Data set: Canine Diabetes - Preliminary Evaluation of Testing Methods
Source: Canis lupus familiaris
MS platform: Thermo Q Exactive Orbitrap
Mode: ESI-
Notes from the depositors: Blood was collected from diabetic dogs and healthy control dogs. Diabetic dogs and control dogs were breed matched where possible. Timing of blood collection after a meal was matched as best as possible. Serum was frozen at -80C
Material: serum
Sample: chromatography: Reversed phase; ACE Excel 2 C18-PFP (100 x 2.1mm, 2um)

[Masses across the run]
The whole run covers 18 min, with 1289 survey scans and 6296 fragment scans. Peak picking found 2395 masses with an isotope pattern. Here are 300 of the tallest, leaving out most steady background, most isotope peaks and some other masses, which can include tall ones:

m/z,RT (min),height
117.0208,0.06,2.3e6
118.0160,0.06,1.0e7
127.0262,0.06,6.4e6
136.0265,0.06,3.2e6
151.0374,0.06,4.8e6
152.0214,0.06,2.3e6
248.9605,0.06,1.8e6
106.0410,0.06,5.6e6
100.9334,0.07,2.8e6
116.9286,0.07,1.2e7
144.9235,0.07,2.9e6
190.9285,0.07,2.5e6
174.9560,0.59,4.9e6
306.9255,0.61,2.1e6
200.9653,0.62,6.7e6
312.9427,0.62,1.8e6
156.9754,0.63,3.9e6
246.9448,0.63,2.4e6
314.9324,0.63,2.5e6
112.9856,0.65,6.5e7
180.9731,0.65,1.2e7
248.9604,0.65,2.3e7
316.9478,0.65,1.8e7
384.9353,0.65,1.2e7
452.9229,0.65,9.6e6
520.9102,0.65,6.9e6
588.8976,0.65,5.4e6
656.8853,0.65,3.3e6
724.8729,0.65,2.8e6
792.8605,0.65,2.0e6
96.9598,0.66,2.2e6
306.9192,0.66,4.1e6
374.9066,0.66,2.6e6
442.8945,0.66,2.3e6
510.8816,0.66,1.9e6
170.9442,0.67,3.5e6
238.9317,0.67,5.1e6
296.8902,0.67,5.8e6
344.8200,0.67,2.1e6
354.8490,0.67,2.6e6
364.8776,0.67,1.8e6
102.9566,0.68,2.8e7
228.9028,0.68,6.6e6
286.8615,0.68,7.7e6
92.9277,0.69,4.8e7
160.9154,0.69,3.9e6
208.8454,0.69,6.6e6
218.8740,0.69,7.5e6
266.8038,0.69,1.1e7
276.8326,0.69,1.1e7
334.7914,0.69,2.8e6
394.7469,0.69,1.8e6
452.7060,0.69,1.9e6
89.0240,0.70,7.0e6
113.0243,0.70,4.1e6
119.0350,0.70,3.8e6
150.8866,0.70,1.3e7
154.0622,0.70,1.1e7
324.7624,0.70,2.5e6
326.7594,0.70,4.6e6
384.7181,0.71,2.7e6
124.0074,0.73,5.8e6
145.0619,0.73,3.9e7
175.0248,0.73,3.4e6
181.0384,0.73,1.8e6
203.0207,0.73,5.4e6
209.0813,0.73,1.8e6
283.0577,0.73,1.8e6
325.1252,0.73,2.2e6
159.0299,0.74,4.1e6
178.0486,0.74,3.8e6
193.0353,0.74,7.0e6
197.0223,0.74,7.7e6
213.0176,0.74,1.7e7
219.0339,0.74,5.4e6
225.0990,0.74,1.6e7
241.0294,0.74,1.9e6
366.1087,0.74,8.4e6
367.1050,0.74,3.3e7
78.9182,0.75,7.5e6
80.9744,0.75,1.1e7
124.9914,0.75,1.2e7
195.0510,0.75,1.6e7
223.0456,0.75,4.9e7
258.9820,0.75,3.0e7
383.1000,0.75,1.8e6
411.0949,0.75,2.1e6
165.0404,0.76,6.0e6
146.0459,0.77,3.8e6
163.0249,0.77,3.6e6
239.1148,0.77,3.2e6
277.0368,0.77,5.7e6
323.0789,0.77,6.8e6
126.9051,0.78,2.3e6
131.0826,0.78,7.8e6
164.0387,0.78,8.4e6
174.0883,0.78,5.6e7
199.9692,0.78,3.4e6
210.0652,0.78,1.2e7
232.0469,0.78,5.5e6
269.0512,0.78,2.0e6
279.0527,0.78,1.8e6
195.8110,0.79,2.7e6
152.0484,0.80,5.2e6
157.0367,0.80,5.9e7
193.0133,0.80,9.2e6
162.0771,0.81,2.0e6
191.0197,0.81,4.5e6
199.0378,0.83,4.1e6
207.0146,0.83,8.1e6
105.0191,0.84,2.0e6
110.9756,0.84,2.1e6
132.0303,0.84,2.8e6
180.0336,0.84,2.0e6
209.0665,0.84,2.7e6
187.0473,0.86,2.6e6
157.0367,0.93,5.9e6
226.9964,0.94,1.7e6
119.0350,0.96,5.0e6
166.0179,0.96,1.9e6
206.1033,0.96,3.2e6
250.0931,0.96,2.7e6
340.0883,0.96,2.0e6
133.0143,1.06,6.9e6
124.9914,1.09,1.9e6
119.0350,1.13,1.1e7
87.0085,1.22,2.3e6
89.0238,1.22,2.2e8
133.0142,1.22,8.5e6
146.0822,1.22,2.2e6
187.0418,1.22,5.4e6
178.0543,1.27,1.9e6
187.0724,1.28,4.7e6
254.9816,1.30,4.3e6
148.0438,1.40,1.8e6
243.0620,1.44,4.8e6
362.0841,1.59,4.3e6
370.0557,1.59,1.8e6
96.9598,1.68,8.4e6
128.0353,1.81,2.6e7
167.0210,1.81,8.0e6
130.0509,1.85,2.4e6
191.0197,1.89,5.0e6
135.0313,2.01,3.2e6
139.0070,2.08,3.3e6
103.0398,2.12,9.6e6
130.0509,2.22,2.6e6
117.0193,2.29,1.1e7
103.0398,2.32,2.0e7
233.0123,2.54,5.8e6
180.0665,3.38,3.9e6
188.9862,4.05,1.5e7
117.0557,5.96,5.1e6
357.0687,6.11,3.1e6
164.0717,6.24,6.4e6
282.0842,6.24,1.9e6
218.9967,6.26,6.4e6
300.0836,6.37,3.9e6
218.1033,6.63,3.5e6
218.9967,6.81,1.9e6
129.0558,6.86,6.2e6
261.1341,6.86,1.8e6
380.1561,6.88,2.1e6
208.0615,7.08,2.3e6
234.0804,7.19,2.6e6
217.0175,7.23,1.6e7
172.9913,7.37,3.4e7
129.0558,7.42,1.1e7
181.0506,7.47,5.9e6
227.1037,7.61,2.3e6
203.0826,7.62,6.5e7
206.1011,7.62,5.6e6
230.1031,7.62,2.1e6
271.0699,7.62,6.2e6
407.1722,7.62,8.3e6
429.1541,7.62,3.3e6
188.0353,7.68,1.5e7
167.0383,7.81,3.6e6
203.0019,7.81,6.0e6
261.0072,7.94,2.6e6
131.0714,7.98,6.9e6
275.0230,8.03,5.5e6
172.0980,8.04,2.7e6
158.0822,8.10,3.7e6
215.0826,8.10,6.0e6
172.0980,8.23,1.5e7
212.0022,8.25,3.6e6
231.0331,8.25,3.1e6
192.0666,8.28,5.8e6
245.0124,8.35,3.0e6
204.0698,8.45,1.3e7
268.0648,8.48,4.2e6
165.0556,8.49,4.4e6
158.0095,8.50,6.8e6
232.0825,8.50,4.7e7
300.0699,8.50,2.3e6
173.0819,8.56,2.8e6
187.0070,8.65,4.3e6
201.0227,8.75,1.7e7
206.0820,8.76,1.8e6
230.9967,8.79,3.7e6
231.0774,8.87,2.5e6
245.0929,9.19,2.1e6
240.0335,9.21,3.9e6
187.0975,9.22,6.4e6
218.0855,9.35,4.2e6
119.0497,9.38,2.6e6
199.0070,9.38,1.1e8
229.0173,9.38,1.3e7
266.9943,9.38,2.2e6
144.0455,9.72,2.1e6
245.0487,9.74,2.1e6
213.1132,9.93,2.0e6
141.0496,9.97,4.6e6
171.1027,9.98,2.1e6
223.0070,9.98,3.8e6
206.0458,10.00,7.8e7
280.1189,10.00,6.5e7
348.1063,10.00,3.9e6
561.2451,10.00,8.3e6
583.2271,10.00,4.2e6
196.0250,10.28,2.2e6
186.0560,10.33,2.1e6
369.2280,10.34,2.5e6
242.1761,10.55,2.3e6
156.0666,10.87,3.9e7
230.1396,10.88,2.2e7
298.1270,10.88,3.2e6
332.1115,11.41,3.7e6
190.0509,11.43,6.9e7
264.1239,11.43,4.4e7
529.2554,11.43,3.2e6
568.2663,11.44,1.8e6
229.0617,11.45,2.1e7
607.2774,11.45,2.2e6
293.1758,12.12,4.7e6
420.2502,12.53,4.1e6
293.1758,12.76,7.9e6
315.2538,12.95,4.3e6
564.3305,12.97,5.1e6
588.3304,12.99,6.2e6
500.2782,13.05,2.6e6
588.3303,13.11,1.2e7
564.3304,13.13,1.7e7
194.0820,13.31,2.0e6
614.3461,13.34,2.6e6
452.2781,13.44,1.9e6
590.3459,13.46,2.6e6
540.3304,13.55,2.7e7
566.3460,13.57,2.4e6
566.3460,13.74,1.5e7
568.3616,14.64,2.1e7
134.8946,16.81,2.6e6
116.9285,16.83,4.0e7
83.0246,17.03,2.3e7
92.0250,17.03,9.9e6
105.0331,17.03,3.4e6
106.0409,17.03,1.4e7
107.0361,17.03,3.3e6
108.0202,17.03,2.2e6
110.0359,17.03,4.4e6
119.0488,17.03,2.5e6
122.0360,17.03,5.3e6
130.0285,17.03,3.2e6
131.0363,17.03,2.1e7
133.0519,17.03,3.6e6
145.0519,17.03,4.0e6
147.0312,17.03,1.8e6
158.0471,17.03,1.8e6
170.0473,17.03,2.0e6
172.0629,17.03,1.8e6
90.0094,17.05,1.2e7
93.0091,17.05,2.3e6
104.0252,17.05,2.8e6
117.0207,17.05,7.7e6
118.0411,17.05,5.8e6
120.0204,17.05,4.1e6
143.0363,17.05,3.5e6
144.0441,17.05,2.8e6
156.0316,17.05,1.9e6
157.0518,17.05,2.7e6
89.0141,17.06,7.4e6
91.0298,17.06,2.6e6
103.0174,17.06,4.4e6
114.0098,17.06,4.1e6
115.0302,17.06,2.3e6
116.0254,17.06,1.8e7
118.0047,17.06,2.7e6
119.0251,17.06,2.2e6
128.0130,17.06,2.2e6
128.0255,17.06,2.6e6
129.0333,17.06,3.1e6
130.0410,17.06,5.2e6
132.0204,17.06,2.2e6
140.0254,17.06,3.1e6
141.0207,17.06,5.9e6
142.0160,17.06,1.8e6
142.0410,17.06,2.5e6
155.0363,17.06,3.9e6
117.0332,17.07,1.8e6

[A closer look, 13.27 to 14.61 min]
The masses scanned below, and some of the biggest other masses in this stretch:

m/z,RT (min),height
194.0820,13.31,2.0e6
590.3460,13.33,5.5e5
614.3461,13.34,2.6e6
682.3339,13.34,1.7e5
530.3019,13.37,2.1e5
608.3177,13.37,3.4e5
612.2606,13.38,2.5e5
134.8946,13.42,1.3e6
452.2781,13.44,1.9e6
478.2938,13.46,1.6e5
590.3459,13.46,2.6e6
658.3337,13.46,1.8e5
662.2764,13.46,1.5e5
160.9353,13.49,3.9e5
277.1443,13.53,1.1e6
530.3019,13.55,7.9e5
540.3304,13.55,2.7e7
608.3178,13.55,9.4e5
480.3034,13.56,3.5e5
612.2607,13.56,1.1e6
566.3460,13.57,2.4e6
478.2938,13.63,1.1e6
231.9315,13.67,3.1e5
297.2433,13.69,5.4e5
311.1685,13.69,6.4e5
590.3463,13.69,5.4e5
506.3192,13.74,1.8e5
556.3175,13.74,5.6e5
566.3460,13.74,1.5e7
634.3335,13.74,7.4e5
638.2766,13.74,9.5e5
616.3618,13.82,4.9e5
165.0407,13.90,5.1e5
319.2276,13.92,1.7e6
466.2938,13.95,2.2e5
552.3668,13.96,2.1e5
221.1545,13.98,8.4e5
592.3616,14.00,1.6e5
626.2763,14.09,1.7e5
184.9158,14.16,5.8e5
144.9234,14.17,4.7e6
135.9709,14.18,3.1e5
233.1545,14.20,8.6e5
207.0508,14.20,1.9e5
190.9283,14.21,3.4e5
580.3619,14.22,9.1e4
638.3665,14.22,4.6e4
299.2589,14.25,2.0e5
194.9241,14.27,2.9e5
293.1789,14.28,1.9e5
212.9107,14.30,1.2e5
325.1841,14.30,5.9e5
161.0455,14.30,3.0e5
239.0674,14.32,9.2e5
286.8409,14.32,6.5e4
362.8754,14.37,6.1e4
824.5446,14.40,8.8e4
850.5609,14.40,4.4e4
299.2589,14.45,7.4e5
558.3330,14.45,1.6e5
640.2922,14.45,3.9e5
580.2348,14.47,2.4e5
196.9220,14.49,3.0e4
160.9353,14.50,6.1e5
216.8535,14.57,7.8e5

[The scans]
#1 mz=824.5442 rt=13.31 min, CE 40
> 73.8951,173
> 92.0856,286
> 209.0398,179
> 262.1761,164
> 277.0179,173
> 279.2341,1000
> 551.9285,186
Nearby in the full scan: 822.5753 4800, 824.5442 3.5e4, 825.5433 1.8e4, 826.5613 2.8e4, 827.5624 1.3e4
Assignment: Ion formula probably C45H79NO10P-. Confidence 0.70.

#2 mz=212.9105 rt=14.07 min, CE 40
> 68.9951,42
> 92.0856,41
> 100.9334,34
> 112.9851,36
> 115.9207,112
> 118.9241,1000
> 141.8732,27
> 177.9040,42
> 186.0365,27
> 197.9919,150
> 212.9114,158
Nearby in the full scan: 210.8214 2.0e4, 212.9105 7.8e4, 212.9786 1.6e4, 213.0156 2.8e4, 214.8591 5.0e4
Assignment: Likely inorganic or metal-containing ion. Confidence 0.80.

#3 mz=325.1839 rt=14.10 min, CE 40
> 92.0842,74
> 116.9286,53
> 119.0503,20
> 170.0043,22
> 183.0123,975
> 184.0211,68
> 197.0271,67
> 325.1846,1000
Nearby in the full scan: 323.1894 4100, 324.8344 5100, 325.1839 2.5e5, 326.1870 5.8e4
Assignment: [M-H]- of C18H30O3S; a weak lead is 4-dodecan-6-ylbenzenesulfonic acid, CCCCCCC(CCCCC)c1ccc(S(=O)(=O)O)cc1 or something close to it. Confidence 0.52.
Peak assignments:
- 183.0123 C8H7O3S-
- 197.0271 C9H9O3S-
- 325.1846 C18H29O3S- precursor

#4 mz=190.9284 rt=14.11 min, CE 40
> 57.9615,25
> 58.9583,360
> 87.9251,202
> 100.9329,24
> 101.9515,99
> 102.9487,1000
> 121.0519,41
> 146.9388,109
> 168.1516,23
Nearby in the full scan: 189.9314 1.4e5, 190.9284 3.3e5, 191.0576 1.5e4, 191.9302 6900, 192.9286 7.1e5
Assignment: Likely inorganic or metal-containing ion. Confidence 0.80.

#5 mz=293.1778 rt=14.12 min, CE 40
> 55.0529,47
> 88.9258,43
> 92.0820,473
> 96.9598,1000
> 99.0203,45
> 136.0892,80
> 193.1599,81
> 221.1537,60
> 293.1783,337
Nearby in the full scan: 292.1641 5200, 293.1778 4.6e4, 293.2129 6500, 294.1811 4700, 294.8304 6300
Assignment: Ion formula probably C14H29O4S-. Confidence 0.65.
Peak assignments:
- 96.9598 HO4S-
- 193.1599 C13H21O-
- 293.1783 C14H29O4S- precursor

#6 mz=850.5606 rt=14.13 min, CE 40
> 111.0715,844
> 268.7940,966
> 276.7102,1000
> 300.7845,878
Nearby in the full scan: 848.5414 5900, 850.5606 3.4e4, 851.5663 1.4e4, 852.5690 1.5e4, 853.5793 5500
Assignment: Ion formula probably C47H81NO10P-. Much of the strong signal is not assigned to this ion.

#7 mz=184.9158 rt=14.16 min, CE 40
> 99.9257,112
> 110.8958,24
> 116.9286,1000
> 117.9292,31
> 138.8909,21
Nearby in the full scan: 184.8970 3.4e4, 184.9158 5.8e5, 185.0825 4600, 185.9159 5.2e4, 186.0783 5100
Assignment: Likely inorganic or metal-containing ion. Confidence 0.80.

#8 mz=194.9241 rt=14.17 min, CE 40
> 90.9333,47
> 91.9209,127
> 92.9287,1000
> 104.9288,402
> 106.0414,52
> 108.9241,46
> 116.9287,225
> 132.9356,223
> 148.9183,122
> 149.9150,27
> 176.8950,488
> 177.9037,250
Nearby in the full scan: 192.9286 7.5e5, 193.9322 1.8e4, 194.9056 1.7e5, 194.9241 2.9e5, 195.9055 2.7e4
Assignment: Likely inorganic or metal-containing ion. Confidence 0.80.

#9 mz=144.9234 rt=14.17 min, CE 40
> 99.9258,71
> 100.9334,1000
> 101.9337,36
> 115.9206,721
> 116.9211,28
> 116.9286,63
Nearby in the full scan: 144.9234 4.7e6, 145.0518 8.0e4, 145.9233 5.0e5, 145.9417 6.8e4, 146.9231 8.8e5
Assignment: Likely inorganic or metal-containing ion. Confidence 0.80.

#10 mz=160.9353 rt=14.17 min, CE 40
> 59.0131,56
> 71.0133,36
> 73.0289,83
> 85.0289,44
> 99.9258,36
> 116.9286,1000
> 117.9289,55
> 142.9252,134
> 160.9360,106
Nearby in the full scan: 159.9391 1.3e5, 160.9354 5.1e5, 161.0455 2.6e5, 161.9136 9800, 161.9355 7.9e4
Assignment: Likely inorganic or metal-containing ion. Confidence 0.80.

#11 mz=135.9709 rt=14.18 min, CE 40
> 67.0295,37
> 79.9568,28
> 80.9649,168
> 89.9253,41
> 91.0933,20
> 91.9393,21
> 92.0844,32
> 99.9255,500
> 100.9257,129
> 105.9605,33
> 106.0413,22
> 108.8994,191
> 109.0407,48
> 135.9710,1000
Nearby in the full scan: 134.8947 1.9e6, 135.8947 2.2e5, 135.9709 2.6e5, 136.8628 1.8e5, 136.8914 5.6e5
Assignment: Ion C2H2NO4S-, likely [M-H]- of C2H3NO4S; structure open. The spectrum may be mixed.

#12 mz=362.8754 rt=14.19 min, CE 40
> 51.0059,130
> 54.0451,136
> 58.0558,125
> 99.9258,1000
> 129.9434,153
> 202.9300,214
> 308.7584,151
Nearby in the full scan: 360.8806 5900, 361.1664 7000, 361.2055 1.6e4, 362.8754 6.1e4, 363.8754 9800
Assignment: Likely inorganic or metal-containing ion. Confidence 0.65.

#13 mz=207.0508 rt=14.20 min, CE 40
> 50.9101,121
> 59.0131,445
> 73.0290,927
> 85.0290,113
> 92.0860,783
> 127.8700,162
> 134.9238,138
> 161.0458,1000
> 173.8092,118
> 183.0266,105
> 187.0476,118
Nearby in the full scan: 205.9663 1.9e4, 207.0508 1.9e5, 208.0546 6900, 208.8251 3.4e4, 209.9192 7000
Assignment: Composition C7H11O7-; not identified further. A better scan would help confirm this. Confidence 0.98.
Peak assignments:
- 59.0131 C2H3O2-
- 73.0290 C3H5O2-
- 85.0290 C4H5O2-
- 161.0458 C6H9O5-

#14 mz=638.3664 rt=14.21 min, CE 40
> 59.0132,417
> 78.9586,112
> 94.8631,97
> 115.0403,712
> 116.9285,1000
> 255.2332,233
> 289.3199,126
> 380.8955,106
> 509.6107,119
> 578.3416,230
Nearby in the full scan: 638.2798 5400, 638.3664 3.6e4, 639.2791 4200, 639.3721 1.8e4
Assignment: Ion formula probably C30H57NO11P-. Another ion of the same compound would help confirm this.

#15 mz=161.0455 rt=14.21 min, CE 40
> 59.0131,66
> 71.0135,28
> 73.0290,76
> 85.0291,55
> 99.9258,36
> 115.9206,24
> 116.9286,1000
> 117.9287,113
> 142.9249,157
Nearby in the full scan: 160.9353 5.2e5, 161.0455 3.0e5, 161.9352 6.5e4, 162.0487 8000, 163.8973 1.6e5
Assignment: Likely inorganic or metal-containing ion. Confidence 0.80. The spectrum may be mixed.

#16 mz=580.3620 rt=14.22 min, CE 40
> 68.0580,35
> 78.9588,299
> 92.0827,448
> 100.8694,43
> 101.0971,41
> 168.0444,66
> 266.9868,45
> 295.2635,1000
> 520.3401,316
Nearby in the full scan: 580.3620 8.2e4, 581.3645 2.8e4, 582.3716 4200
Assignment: [M+HCOO]- of LPC 19:1, C27H54NO7P (rule-based lipid annotation). The chain is known only by its carbons and double bonds.
Peak assignments:
- 78.9588 O3P-
- 101.0971 C6H13O-
- 295.2635 C19H35O2-
- 520.3401 C26H51NO7P-

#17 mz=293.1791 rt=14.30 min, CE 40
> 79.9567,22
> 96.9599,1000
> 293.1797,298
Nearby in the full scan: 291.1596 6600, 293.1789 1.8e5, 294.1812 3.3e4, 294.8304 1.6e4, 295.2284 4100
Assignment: Ion C14H29O4S-, likely [M-H]- of C14H30O4S; structure open. Confidence 0.98.
Peak assignments:
- 96.9599 HO4S-
- 293.1797 C14H29O4S- precursor

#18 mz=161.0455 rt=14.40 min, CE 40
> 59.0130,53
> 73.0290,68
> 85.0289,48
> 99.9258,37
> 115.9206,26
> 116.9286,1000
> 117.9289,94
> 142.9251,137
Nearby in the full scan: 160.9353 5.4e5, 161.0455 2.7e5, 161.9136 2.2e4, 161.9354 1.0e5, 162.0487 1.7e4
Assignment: Likely inorganic or metal-containing ion. Confidence 0.80. The spectrum may be mixed.

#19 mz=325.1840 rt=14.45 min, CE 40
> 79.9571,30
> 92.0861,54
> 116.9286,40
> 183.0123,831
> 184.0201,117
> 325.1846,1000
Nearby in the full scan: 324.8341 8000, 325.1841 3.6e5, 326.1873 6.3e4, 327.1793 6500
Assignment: [M-H]- of C18H30O3S; a weak lead is 4-dodecan-6-ylbenzenesulfonic acid, CCCCCCC(CCCCC)c1ccc(S(=O)(=O)O)cc1 or something close to it. Confidence 0.52.
Peak assignments:
- 183.0123 C8H7O3S-
- 184.0201 C8H8O3S-•
- 325.1846 C18H29O3S- precursor

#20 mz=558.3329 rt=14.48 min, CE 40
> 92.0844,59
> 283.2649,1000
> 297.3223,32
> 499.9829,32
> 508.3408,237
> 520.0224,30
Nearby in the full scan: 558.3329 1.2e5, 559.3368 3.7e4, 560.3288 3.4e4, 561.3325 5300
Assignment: Likely the lipid LPC 18:0 (C26H54NO7P, [M+Cl]-). A better scan would help confirm this. Confidence 0.80.
Peak assignments:
- 283.2649 C18H35O2-

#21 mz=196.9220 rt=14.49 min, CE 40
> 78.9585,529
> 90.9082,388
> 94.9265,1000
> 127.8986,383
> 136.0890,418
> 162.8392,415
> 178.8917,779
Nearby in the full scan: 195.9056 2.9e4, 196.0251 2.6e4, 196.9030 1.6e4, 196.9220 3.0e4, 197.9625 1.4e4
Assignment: Likely inorganic or metal-containing ion. Confidence 0.80.

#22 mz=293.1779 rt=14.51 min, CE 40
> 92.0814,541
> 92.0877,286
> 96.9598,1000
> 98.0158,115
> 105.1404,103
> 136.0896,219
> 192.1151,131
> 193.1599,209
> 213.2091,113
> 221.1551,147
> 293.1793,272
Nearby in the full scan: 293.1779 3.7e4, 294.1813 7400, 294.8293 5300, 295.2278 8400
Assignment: Ion formula probably C14H29O4S-. Confidence 0.65.
Structure candidates for C14H30O4S [M-H]-, most likely first:
- sodium-tetradecyl-sulfate, CCCCC(CC)CCC(CC(C)C)OS(=O)(=O)O (23%)
- Myristyl sulfate, CCCCCCCCCCCCCCOS(=O)(=O)O (13%)
- other (64%)
Peak assignments:
- 96.9598 HO4S-
- 136.0896 C9H12O-•
- 193.1599 C13H21O-
- 221.1551 C14H21O2-
- 293.1793 C14H29O4S- precursor

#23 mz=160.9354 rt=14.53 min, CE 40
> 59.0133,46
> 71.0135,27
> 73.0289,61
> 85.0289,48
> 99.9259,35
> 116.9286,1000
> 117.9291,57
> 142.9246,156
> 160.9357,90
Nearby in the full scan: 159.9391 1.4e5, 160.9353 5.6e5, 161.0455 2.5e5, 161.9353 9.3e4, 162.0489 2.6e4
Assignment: Likely inorganic or metal-containing ion. Confidence 0.80.

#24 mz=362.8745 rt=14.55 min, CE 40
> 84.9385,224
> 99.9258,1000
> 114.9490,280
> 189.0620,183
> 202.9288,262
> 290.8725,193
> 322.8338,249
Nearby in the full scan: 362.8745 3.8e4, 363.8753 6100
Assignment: Likely inorganic or metal-containing ion. Confidence 0.80.

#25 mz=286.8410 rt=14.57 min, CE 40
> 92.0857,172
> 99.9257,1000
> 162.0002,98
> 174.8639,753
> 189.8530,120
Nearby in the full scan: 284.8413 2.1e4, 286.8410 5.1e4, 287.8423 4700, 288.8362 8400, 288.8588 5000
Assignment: Likely inorganic or metal-containing ion. Confidence 0.80.

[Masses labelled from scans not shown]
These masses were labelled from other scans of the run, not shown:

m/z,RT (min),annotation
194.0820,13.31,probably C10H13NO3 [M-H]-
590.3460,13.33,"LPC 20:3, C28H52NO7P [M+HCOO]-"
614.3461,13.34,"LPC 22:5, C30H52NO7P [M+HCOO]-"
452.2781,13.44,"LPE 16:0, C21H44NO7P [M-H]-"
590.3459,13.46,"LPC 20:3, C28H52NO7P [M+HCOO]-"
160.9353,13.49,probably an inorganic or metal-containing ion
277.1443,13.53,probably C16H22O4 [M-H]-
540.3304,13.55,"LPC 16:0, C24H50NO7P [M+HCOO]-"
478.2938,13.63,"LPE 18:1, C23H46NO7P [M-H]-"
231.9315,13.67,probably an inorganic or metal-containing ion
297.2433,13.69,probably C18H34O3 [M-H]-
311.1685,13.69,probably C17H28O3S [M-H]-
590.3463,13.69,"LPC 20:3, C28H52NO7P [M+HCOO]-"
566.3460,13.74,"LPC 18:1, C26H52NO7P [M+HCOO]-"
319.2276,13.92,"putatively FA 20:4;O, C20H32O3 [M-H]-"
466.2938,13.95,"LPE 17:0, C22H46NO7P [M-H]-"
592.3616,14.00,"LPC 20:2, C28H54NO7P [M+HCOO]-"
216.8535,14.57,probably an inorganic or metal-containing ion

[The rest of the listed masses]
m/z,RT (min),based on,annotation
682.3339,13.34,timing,probably [M+HCOO+HCOONa]- of the molecule that gives 614.3461 (LPC 22:5)
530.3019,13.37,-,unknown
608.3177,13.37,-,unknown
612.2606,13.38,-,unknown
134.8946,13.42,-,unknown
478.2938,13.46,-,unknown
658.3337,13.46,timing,probably [M+HCOO+HCOONa]- of the molecule that gives 590.3459 (LPC 20:3)
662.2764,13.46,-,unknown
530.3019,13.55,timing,probably [M+Cl]- of the molecule that gives 540.3304 (LPC 16:0)
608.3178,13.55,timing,probably [M+HCOO+HCOONa]- of the molecule that gives 540.3304 (LPC 16:0)
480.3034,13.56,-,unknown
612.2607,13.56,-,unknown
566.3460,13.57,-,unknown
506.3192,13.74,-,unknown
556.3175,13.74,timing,probably [M+Cl]- of the molecule that gives 566.3460 (LPC 18:1)
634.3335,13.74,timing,probably [M+HCOO+HCOONa]- of the molecule that gives 566.3460 (LPC 18:1)
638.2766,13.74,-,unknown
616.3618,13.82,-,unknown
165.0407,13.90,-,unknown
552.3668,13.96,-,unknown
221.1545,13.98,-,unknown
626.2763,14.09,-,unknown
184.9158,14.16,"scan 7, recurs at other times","probably an inorganic or metal-containing ion (perhaps background, or a peak's tail)"
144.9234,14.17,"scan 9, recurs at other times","probably an inorganic or metal-containing ion (perhaps background, or a peak's tail)"
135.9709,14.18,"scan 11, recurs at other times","probably C2H3NO4S [M-H]- (the spectrum may be mixed) (perhaps background, or a peak's tail)"
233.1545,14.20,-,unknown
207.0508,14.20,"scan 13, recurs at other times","probably C7H11O7- (perhaps background, or a peak's tail)"
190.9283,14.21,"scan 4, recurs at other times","probably an inorganic or metal-containing ion (perhaps background, or a peak's tail)"
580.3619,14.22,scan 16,"LPC 19:1, C27H54NO7P [M+HCOO]-"
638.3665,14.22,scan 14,tentatively C30H57NO11P-
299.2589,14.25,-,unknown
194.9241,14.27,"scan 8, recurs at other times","probably an inorganic or metal-containing ion (perhaps background, or a peak's tail)"
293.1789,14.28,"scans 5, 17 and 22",probably C14H30O4S [M-H]-
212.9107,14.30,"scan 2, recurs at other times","probably an inorganic or metal-containing ion (perhaps background, or a peak's tail)"
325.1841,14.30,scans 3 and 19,"tentatively 4-dodecan-6-ylbenzenesulfonic acid or an isomer, C18H30O3S [M-H]-, usually a lab contaminant"
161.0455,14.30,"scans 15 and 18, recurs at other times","probably an inorganic or metal-containing ion (perhaps background, or a peak's tail)"
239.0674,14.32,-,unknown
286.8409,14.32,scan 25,probably an inorganic or metal-containing ion
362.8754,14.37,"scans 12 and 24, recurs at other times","probably an inorganic or metal-containing ion (perhaps background, or a peak's tail)"
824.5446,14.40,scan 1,tentatively C45H79NO10P-
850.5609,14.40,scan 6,tentatively C47H81NO10P- (the spectrum may be mixed)
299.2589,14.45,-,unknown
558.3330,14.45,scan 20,"likely LPC 18:0, C26H54NO7P [M+Cl]-"
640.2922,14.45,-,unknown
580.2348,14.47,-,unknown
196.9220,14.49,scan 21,probably an inorganic or metal-containing ion
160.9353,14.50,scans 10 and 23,probably an inorganic or metal-containing ion

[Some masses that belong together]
- At 13.34 min, 2 masses probably come from one molecule, LPC 22:5 (C30H52NO7P): 614.3461 [M+HCOO]- and 682.3339 [M+HCOO+HCOONa]-.
- At 13.46 min, 2 masses probably come from one molecule, LPC 20:3 (C28H52NO7P): 590.3459 [M+HCOO]- and 658.3337 [M+HCOO+HCOONa]-.
- At 13.55 min, 3 masses probably come from one molecule, LPC 16:0 (C24H50NO7P): 540.3304 [M+HCOO]-, 530.3019 [M+Cl]- and 608.3178 [M+HCOO+HCOONa]-.
- At 13.74 min, 3 masses probably come from one molecule, LPC 18:1 (C26H52NO7P): 566.3460 [M+HCOO]-, 556.3175 [M+Cl]- and 634.3335 [M+HCOO+HCOONa]-.